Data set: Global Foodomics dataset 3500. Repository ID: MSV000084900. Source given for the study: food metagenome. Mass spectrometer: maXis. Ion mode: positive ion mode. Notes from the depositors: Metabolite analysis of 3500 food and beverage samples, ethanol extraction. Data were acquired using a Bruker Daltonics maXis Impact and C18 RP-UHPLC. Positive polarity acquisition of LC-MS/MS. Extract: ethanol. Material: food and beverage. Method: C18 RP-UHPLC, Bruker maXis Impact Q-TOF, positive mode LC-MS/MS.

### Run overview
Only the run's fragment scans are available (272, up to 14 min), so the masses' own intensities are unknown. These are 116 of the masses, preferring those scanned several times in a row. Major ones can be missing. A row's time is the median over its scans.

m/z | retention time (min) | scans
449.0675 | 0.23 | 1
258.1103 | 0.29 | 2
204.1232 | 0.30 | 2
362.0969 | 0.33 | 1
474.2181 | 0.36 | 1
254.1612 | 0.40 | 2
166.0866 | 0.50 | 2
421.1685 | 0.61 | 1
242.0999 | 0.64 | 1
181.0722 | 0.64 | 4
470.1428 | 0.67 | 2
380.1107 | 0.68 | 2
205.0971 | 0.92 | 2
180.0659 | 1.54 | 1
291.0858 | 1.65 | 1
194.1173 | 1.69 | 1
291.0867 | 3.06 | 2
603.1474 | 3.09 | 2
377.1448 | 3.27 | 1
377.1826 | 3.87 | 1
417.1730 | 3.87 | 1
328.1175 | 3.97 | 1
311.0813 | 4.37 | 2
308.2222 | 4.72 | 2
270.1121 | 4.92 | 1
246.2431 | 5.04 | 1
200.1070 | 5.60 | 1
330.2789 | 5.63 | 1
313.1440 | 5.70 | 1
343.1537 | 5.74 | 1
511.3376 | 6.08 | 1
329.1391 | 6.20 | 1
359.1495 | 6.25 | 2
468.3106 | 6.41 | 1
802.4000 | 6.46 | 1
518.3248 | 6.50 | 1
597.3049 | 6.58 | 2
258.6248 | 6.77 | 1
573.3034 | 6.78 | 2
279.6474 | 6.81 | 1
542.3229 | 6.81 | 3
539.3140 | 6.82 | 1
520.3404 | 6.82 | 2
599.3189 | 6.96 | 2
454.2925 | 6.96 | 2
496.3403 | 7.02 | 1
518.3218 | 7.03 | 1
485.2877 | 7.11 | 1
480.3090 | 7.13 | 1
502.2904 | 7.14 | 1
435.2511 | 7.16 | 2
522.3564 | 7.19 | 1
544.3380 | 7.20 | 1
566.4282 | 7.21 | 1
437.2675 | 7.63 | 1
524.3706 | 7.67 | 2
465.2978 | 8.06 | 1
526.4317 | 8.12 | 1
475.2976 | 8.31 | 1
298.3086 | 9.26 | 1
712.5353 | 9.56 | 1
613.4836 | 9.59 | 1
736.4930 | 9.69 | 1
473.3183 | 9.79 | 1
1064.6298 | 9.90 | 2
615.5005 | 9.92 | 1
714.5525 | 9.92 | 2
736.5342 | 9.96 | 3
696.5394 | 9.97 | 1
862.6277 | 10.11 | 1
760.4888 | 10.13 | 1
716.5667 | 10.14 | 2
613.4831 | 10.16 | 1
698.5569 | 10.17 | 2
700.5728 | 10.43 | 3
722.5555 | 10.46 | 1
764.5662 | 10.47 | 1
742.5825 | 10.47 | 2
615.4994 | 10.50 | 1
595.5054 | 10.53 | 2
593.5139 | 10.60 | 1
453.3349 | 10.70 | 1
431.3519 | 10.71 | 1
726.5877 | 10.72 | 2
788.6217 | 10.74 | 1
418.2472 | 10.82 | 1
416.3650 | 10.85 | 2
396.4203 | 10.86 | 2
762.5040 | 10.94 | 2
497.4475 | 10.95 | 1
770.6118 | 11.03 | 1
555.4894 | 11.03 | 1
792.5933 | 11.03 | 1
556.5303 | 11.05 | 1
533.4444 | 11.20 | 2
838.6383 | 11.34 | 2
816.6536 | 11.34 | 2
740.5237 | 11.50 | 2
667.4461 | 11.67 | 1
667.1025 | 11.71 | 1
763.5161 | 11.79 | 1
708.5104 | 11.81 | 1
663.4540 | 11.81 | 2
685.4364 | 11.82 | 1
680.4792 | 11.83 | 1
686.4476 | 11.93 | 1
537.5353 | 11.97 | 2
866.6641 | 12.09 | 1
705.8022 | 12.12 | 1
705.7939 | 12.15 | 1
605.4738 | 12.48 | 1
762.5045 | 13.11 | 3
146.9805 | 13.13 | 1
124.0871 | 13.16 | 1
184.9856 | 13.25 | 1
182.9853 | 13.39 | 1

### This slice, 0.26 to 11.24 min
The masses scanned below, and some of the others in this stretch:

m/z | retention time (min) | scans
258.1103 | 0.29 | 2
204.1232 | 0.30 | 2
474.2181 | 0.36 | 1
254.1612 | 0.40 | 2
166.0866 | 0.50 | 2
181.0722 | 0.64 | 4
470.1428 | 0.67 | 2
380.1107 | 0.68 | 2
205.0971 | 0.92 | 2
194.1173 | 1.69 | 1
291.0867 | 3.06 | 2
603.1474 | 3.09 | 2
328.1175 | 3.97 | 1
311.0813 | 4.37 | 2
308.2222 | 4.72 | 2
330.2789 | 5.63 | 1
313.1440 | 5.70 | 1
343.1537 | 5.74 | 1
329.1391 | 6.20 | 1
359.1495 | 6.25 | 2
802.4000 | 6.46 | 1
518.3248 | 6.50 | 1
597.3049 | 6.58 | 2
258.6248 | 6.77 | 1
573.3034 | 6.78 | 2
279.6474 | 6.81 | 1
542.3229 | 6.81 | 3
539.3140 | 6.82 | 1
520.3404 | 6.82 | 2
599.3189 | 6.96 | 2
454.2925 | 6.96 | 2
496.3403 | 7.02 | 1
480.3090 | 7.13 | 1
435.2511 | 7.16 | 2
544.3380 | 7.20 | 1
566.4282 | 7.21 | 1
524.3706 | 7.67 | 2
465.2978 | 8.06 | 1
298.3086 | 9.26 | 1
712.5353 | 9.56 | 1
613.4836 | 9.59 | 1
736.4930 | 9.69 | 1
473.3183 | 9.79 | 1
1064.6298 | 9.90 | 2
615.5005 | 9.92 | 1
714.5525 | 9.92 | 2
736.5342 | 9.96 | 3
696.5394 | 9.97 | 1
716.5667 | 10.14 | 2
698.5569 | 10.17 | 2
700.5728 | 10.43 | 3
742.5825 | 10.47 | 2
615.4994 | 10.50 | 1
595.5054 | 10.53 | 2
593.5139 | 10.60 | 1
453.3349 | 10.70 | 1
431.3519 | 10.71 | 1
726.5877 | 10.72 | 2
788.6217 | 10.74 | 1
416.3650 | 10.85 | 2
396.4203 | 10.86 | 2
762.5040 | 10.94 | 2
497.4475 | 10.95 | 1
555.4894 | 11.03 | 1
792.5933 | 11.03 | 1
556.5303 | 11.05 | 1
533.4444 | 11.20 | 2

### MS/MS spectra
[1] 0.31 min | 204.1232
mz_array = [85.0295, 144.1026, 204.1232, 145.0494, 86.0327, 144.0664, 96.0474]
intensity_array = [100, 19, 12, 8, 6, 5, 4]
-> [M]+ of Acetylcarnitine (C9H18NO4); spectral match. CC(=O)OC(CC(=O)O)C[N+](C)(C)C In shorthand, CAR 2:0. (Lipids and lipid-like molecules > Fatty Acyls).
Assigned peaks:
- 85.0295: C4H5O2+ acylcarnitine marker
- 144.1026: C7H14NO2+ loss of C2H4O2
- 145.0494: C6H9O4+ (*CC(CC(=O)O)OC(C)=O)
- 204.1232: C9H18NO4+ precursor

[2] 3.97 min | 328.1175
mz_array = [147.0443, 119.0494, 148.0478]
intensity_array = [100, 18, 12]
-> Neutral formula C18H17NO5 ([M+H]+); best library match N-Coumaroyltyrosine, SMILES O=C(O)C(Cc1ccc(O)cc1)N=C(O)C=Cc1ccc(O)cc1. Could also be O=C(CCc1ccc(O)cc1)N=C(Cc1ccc(O)cc1)C(=O)O. Belongs to Carboxylic acids and derivatives.
Assigned peaks:
- 119.0494: C8H7O+
- 147.0443: C9H7O2+ loss of C9H11NO3

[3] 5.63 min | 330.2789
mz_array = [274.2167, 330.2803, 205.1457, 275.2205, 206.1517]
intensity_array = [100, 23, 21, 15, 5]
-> The ion is C22H36NO+.
Assigned peaks:
- 205.1457: C13H19NO+•
- 274.2167: C18H28NO+ loss of C4H8
- 330.2803: C22H36NO+ precursor

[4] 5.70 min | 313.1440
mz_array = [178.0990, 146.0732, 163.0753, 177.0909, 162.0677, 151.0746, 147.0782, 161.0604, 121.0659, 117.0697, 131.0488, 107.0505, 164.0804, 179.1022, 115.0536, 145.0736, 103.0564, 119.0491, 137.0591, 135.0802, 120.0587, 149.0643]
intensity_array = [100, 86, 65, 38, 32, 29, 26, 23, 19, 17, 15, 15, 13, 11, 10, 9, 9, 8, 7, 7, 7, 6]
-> The ion is C19H21O4+.
Assigned peaks:
- 115.0536: C9H7+ loss of C10H14O4
- 117.0697: C9H9+ loss of C10H12O4
- 119.0491: C8H7O+ loss of C11H14O3
- 121.0659: C8H9O+ loss of C11H12O3
- 131.0488: C9H7O+ loss of C10H14O3
- 135.0802: C9H11O+ loss of C10H10O3
- 137.0591: C8H9O2+ loss of C11H12O2
- 146.0732: C10H10O+•
- 161.0604: C10H9O2+ loss of C9H12O2
- 162.0677: C10H10O2+•
- 163.0753: C10H11O2+ loss of C9H10O2
- 177.0909: C11H13O2+ loss of C8H8O2
- 178.0990: C11H14O2+•

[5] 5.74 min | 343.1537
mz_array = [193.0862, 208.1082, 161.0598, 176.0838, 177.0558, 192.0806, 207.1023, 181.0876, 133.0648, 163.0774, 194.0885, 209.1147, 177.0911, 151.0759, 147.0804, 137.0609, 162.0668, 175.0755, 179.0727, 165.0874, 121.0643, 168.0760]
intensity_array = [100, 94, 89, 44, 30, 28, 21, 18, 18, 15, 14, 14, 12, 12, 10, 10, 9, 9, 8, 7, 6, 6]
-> The ion is C20H23O5+.
Assigned peaks:
- 121.0643: C8H9O+
- 133.0648: C9H9O+
- 137.0609: C8H9O2+
- 147.0804: C10H11O+ loss of C10H12O4
- 151.0759: C9H11O2+ loss of C11H12O3
- 161.0598: C10H9O2+ loss of C10H14O3
- 175.0755: C11H11O2+ loss of C9H12O3
- 176.0838: C11H12O2+•
- 177.0558: C10H9O3+ loss of C10H14O2
- 177.0911: C11H13O2+ loss of C9H10O3
- 193.0862: C11H13O3+ loss of C9H10O2
- 207.1023: C12H15O3+ loss of C8H8O2

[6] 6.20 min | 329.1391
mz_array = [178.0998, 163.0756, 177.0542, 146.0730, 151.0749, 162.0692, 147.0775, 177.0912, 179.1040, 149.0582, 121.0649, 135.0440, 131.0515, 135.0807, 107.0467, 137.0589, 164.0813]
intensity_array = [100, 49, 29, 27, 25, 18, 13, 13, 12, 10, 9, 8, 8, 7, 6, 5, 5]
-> The ion is C19H21O5+.
Assigned peaks:
- 121.0649: C8H9O+
- 135.0440: C8H7O2+ loss of C11H14O3
- 135.0807: C9H11O+ loss of C10H10O4
- 146.0730: C10H10O+•
- 151.0749: C9H11O2+ loss of C10H10O3
- 163.0756: C10H11O2+ loss of C9H10O3
- 177.0542: C10H9O3+ loss of C9H12O2
- 177.0912: C11H13O2+ loss of C8H8O3
- 178.0998: C11H14O2+•
Possible structures (probability):
- Kadsurenin M, COc1ccc(C2Oc3c(OC)cc(C=O)cc3C2C)cc1OC as [M+H]+: 0.05
- COc1ccc(C2Oc3cc(C(C)=O)ccc3OC2C)cc1OC as [M+H]+ (in silico): 0.04
- COc1ccc(C(O)C(C)Oc2ccc(C=O)cc2OC)cc1OC as [M+H-H2O]+ (in silico): 0.03
- something else: 0.88

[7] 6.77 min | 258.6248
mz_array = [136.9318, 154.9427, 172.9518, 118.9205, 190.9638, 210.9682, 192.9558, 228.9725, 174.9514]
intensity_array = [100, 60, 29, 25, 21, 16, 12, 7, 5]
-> Likely inorganic or metal-containing ion.

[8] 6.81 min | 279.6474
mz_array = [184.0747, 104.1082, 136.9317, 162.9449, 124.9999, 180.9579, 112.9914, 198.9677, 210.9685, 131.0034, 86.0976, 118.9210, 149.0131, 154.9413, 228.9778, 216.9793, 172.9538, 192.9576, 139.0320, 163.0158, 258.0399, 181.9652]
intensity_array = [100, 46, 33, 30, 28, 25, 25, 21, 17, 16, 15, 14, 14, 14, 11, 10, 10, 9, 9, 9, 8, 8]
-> Likely inorganic or metal-containing ion. This scan alone may not settle the call.

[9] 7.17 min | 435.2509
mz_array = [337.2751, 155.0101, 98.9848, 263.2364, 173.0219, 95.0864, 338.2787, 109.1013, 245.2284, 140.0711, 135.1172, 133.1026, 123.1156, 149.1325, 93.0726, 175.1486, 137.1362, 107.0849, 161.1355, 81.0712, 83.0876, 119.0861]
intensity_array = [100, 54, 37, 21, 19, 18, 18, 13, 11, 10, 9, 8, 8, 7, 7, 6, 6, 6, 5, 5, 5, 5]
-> A weak lead: LPA 18:2, C21H39O7P, [M+H]+.
Assigned peaks:
- 95.0864: C7H11+
- 98.9848: H4O4P+
- 107.0849: C8H11+
- 109.1013: C8H13+
- 119.0861: C9H11+
- 135.1172: C10H15+
- 149.1325: C11H17+
- 155.0101: C3H8O5P+
- 173.0219: C3H10O6P+
- 175.1486: C13H19+
- 263.2364: C18H31O+ loss of C3H9O6P
- 337.2751: C21H37O3+ loss of H3PO4

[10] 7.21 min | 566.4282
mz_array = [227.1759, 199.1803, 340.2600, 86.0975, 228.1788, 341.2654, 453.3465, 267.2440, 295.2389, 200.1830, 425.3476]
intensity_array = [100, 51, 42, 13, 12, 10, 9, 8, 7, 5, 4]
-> C30H56N5O5+; most likely C30H55N5O5 as [M+H]+. No structure assigned. Likely class: Carboxylic acids and derivatives.
Assigned peaks:
- 86.0975: C5H12N+
- 199.1803: C11H23N2O+
- 227.1759: C12H23N2O2+
- 267.2440: C16H31N2O+
- 295.2389: C17H31N2O2+
- 340.2600: C18H34N3O3+
Possible structures for C30H55N5O5 [M+H]+ (probability):
- CC(C)CC1NC(=O)C(CC(C)C)NC(=O)C(CC(C)C)NC(=O)C(CC(C)C)NC(=O)C(CC(C)C)NC1=O: 0.19
- Viscumamide, CCC(C)C1NC(=O)C(CC(C)C)NC(=O)C(C(C)CC)NC(=O)C(CC(C)C)NC(=O)C(CC(C)C)NC1=O: 0.13
- Clavatustide C, CCC(C)C1NC(=O)C(CC(C)C)NC(=O)C(CC(C)C)NC(=O)C(CC(C)C)NC(=O)C(C(C)CC)NC1=O: 0.07
- Cyclo-(L-Ile-Leu-Leu-Leu-Leu), CCC(C)C1NC(=O)C(CC(C)C)NC(=O)C(CC(C)C)NC(=O)C(CC(C)C)NC(=O)C(CC(C)C)NC1=O: 0.07
- something else: 0.54

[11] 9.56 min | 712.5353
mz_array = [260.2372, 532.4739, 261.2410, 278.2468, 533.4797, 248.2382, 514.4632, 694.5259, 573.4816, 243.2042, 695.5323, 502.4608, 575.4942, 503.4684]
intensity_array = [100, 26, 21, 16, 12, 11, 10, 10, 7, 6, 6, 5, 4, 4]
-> A weak lead: HexCer 34:3;O3, C40H73NO9, [M+H]+.
Assigned peaks:
- 248.2382: C17H30N+
- 260.2372: C18H30N+
- 503.4684: C30H63O5+
- 514.4632: C34H60NO2+ loss of C6H14O7
- 532.4739: C34H62NO3+ loss of C6H12O6
- 694.5259: C40H72NO8+ loss of H2O

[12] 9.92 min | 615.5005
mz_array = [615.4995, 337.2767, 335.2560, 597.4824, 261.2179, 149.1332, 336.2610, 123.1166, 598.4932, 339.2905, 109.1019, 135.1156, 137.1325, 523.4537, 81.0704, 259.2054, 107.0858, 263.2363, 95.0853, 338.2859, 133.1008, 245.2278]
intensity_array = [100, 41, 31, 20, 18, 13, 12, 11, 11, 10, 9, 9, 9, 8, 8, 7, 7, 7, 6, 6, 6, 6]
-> Best ion formula, uncertain: C39H67O5+. This scan alone may not settle the call.

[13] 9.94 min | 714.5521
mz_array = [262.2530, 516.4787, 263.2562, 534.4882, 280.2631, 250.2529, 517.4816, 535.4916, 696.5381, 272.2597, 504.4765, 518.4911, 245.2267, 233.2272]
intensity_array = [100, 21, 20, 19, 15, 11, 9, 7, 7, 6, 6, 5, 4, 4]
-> A weak lead: HexCer 34:2;O3, C40H75NO9, [M+H]+.
Assigned peaks:
- 233.2272: C17H29+
- 245.2267: C18H29+
- 250.2529: C17H32N+
- 262.2530: C18H32N+
- 272.2597: C16H34NO2+
- 280.2631: C18H34NO+
- 504.4765: C33H62NO2+
- 516.4787: C34H62NO2+ loss of C6H14O7
- 534.4882: C34H64NO3+ loss of C6H12O6

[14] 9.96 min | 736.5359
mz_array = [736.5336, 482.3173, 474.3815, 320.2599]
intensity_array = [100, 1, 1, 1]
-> Appears at about the same time as scan 13, and together they fit one molecule, C40H75NO9, as [M+H]+ there and [M+Na]+ here. So this ion is probably C40H75NNaO9+.
Assigned peaks:
- 320.2599: C20H34NO2+
- 474.3815: C26H52NO6+
- 736.5336: C40H75NNaO9+ precursor

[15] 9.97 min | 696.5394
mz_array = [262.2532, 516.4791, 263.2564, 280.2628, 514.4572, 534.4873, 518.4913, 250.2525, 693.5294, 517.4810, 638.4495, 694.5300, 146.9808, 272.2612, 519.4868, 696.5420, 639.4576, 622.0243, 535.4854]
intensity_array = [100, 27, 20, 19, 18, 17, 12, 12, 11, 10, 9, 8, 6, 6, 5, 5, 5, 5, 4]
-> Elutes with scan 13, and the two masses fit one molecule, C40H75NO9, as [M+H]+ there and [M+H-H2O]+ here. From this scan alone: A weak lead: HexCer 34:3;O2, C40H73NO8, [M+H]+. This scan alone may not settle the call.
Assigned peaks:
- 250.2525: C17H32N+
- 262.2532: C18H32N+
- 516.4791: C34H62NO2+ loss of C6H12O6
- 534.4873: C34H64NO3+ loss of C6H10O5
- 696.5420: C40H74NO8+ precursor

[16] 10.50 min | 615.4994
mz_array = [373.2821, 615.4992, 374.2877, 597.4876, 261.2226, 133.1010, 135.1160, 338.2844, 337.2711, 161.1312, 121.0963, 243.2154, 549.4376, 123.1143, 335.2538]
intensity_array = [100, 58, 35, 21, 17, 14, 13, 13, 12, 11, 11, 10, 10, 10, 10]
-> The ion is C39H67O5+. This scan alone may not settle the call. Much of the strong signal is not assigned to this ion.

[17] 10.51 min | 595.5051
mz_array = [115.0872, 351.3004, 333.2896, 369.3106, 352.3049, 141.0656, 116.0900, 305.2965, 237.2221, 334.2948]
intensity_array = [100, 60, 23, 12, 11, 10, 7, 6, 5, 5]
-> C35H67N2O5+; most likely C35H66N2O5 as [M+H]+. No structure assigned. Likely class: Carboxylic acids and derivatives.
Assigned peaks:
- 115.0872: C5H11N2O+
- 141.0656: C6H9N2O2+
- 237.2221: C16H29O+
- 305.2965: C20H37N2+
- 333.2896: C21H37N2O+
- 351.3004: C21H39N2O2+
- 369.3106: C21H41N2O3+
Possible structures for C35H66N2O5 [M+H]+ (probability):
- CCCCC=CCCCCCCCC(=O)OC(CCCCCCCC)CCCCCCC(=O)NC(CCCN)C(=O)O: 0.27
- CCCCCCCCCCCCCC(CC(=O)NC1CCCNC1=O)OC(=O)CC(O)CCCCCCCCCCC (in silico): 0.05
- CCCCC=CCCCCCCCC(=O)OC(CCCCCCCCCCCCC)CC(=O)NC(CCCN)C(=O)O (in silico): 0.04
- something else: 0.64

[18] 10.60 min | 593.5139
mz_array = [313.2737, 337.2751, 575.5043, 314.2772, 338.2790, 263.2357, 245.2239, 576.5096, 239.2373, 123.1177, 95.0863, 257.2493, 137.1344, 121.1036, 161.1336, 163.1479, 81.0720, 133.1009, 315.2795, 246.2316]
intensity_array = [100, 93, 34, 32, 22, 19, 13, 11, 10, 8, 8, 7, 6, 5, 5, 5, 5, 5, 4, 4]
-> Best ion formula, uncertain: C37H69O5+.
Assigned peaks:
- 95.0863: C7H11+
- 123.1177: C9H15+
- 133.1009: C10H13+
- 161.1336: C12H17+
- 163.1479: C12H19+
- 239.2373: C16H31O+
- 313.2737: C19H37O3+
- 337.2751: C21H37O3+
- 575.5043: C37H67O4+ loss of H2O

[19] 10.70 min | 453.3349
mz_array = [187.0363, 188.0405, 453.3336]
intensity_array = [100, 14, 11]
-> Best ion formula, uncertain: C28H46NaO3+. This ion alone may not settle the call.
Assigned peaks:
- 187.0363: C9H8NaO3+
- 453.3336: C28H46NaO3+ precursor

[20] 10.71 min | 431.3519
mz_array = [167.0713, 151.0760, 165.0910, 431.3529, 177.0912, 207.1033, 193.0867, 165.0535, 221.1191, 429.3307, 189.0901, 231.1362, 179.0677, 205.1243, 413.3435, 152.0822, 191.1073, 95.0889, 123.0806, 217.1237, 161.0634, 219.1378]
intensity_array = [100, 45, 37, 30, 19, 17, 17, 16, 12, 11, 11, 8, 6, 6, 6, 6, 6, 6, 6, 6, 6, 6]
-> Best ion formula, uncertain: C28H47O3+.
Assigned peaks:
- 123.0806: C8H11O+
- 151.0760: C9H11O2+
- 165.0910: C10H13O2+
- 167.0713: C9H11O3+
- 177.0912: C11H13O2+
- 191.1073: C12H15O2+
- 193.0867: C11H13O3+
- 217.1237: C14H17O2+
- 219.1378: C14H19O2+
- 413.3435: C28H45O2+ loss of H2O
- 431.3529: C28H47O3+ precursor
Possible structures for C28H46O3 [M+H]+ (probability):
- CC1=C(C)C2=C(CCC(C)(CCCC(C)CCCC(C)CCCC(C)C)O2)C(=O)C1=O: 0.11
- CC(=CCC1=C(O)C(C)=C(C)C(=O)C1=O)CCCC(C)CCCC(C)CCCC(C)C: 0.06
- Cc1c(O)cc2c(c1C)OC(C)(CCCC(C)CCCC(C)CCCC(C)C)CC2=O: 0.05
- Cc1c(O)cc2c(c1C=O)OC(C)(CCCC(C)CCCC(C)CCCC(C)C)CC2: 0.03
- something else: 0.75

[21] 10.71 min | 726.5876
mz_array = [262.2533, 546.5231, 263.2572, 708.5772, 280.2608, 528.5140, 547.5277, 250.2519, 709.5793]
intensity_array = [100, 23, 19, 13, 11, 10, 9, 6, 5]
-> A weak lead: HexCer 36:2;O2, C42H79NO8, [M+H]+. This scan alone may not settle the call.
Assigned peaks:
- 262.2533: C18H32N+
- 528.5140: C36H66NO+ loss of C6H14O7
- 708.5772: C42H78NO7+ loss of H2O

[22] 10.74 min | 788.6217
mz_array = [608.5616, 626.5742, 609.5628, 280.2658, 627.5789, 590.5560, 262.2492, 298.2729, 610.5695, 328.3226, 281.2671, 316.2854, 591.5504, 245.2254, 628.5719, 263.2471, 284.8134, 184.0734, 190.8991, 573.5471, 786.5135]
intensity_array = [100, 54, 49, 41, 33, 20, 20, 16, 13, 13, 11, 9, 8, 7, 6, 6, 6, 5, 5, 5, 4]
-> A weak lead: HexCer 38:1;O4, C44H85NO10, [M+H]+.
Assigned peaks:
- 316.2854: C18H38NO3+
- 328.3226: C20H42NO2+
- 573.5471: C35H73O5+
- 591.5504: C42H71O+
- 608.5616: C38H74NO4+ loss of C6H12O6
- 610.5695: C42H74O2+•
- 626.5742: C38H76NO5+ loss of C6H10O5

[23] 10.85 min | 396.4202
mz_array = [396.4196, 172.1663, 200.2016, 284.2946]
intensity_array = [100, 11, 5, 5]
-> Best ion formula, uncertain: C26H54NO+.

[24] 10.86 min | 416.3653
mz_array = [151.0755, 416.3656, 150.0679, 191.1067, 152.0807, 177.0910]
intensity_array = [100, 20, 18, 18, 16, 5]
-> Ranked ion formulas (unconfirmed): C24H51NO2P+, score 0.12.

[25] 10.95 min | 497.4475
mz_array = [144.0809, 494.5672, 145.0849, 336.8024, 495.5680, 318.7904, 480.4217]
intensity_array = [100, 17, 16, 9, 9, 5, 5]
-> [M+H]+ of C33H56N2O; a weak lead is Tricosanoic acid tryptamide, CCCCCCCCCCCCCCCCCCCCCCC(=O)NCCc1c[nH]c2ccccc12 or something close to it. Likely class: Indoles and derivatives.
Assigned peaks:
- 144.0809: C10H10N+
- 480.4217: C33H54NO+ loss of NH3

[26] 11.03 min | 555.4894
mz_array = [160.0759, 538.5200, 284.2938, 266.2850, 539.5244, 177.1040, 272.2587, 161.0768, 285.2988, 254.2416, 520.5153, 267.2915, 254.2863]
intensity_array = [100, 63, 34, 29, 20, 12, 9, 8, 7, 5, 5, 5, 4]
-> Likely N-[2-(5-hydroxy-1H-indol-3-yl)ethyl]hexacosanamide, CCCCCCCCCCCCCCCCCCCCCCCCCC(=O)NCCc1c[nH]c2ccc(O)cc12 or a close isomer (C36H62N2O2, [M+H]+). Likely class: Indoles and derivatives.
Assigned peaks:
- 160.0759: C10H10NO+
- 266.2850: C18H36N+
- 272.2587: C16H34NO2+

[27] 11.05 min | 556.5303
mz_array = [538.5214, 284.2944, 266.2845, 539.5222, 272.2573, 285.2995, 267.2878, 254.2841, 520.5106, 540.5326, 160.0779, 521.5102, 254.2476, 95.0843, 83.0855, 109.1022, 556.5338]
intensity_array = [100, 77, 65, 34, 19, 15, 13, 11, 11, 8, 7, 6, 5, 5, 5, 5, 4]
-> Likely the lipid Cer 34:0;O3 (C34H69NO4, [M+H]+).
Assigned peaks:
- 83.0855: C6H11+
- 109.1022: C8H13+
- 254.2476: C16H32NO+
- 254.2841: C17H36N+
- 266.2845: C18H36N+
- 284.2944: C18H38NO+
- 520.5106: C34H66NO2+ loss of 2 H2O
- 538.5214: C34H68NO3+ loss of H2O
- 556.5338: C34H70NO4+ precursor

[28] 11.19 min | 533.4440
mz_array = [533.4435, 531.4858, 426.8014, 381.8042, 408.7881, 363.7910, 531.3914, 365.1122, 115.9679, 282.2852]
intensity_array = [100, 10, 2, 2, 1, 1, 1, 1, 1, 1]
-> The ion is C34H58N2NaO+. This ion alone may not settle the call.

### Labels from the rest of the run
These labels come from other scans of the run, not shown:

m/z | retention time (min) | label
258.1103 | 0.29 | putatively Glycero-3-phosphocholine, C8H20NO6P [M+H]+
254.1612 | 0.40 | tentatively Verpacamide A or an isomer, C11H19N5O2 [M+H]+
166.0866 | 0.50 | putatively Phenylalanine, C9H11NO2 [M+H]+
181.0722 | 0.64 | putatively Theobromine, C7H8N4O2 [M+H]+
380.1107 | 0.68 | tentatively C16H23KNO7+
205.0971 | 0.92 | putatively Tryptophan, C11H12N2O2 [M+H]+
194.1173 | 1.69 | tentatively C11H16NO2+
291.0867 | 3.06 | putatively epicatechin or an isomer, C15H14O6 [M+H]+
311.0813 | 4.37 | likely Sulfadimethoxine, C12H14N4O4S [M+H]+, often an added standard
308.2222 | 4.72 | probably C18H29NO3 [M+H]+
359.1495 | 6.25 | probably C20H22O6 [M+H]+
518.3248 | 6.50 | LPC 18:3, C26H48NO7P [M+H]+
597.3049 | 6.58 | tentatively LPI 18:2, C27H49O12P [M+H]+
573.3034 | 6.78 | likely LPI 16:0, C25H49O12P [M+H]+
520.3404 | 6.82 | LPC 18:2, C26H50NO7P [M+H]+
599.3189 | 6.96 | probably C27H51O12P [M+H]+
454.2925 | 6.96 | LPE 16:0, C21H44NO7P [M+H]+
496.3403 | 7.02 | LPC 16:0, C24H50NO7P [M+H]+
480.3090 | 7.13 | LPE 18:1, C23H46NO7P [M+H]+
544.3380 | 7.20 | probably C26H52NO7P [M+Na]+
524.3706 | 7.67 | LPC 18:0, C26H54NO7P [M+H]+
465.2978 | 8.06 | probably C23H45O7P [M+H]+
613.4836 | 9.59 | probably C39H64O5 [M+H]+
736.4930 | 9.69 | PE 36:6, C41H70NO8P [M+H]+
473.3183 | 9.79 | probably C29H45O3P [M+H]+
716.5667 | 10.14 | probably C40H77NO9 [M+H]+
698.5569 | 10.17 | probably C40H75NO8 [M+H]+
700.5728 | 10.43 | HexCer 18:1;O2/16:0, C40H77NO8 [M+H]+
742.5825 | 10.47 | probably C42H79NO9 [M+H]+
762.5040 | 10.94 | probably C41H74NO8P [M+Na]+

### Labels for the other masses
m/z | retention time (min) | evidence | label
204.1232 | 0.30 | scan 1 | putatively Acetylcarnitine, C9H18NO4 [M]+
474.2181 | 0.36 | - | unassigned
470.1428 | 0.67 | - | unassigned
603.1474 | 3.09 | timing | probably [2M+Na]+ of the molecule that gives 291.0867 (putatively epicatechin or an isomer)
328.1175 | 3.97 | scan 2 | putatively N-Coumaroyltyrosine or an isomer, C18H17NO5 [M+H]+
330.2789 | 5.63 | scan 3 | C22H36NO+
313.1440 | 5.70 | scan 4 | C19H21O4+
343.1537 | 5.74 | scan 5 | C20H23O5+
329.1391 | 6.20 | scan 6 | C19H21O5+
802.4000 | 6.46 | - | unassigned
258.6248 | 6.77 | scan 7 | probably an inorganic or metal-containing ion
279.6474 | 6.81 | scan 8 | probably an inorganic or metal-containing ion
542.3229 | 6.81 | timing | probably [M+Na]+ of the molecule that gives 520.3404 (LPC 18:2)
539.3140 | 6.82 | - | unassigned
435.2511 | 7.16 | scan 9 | tentatively LPA 18:2, C21H39O7P [M+H]+
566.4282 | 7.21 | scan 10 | probably C30H55N5O5 [M+H]+
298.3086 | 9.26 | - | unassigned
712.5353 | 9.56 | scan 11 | tentatively HexCer 34:3;O3, C40H73NO9 [M+H]+
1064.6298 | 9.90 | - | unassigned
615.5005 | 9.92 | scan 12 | tentatively C39H67O5+
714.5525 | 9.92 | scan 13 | tentatively HexCer 34:2;O3, C40H75NO9 [M+H]+
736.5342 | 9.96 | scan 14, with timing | probably [M+Na]+ of the molecule that gives 714.5525 (tentatively HexCer 34:2;O3)
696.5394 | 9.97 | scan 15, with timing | tentatively HexCer 34:3;O2, C40H73NO8 [M+H]+, though it may just be [M+H-H2O]+ of the molecule that gives 714.5525 (tentatively HexCer 34:2;O3)
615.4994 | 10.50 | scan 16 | probably C39H67O5+ (the spectrum may be mixed)
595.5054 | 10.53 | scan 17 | probably C35H66N2O5 [M+H]+
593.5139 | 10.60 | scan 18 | tentatively C37H69O5+
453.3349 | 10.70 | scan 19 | tentatively C28H46NaO3+
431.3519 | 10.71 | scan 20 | tentatively C28H47O3+
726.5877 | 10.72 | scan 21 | tentatively HexCer 36:2;O2, C42H79NO8 [M+H]+
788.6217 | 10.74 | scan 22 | tentatively HexCer 38:1;O4, C44H85NO10 [M+H]+
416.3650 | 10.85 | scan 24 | unassigned
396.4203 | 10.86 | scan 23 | tentatively C26H54NO+
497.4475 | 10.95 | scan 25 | tentatively Tricosanoic acid tryptamide or an isomer, C33H56N2O [M+H]+
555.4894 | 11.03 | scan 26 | likely N-[2-(5-hydroxy-1H-indol-3-yl)ethyl]hexacosanamide or an isomer, C36H62N2O2 [M+H]+
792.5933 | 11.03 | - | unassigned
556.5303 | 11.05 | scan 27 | likely Cer 34:0;O3, C34H69NO4 [M+H]+
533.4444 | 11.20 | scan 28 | probably C34H58N2NaO+

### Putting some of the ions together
- At 3.06 min, 2 masses probably come from one molecule, putatively epicatechin or an isomer (C15H14O6): 291.0867 [M+H]+ and 603.1474 [2M+Na]+.
- At 6.82 min, 2 masses probably come from one molecule, LPC 18:2 (C26H50NO7P): 520.3404 [M+H]+ and 542.3229 [M+Na]+.
- At 9.92 min, 2 masses probably come from one molecule, tentatively HexCer 34:2;O3 (C40H75NO9): 714.5525 [M+H]+ and 736.5342 [M+Na]+.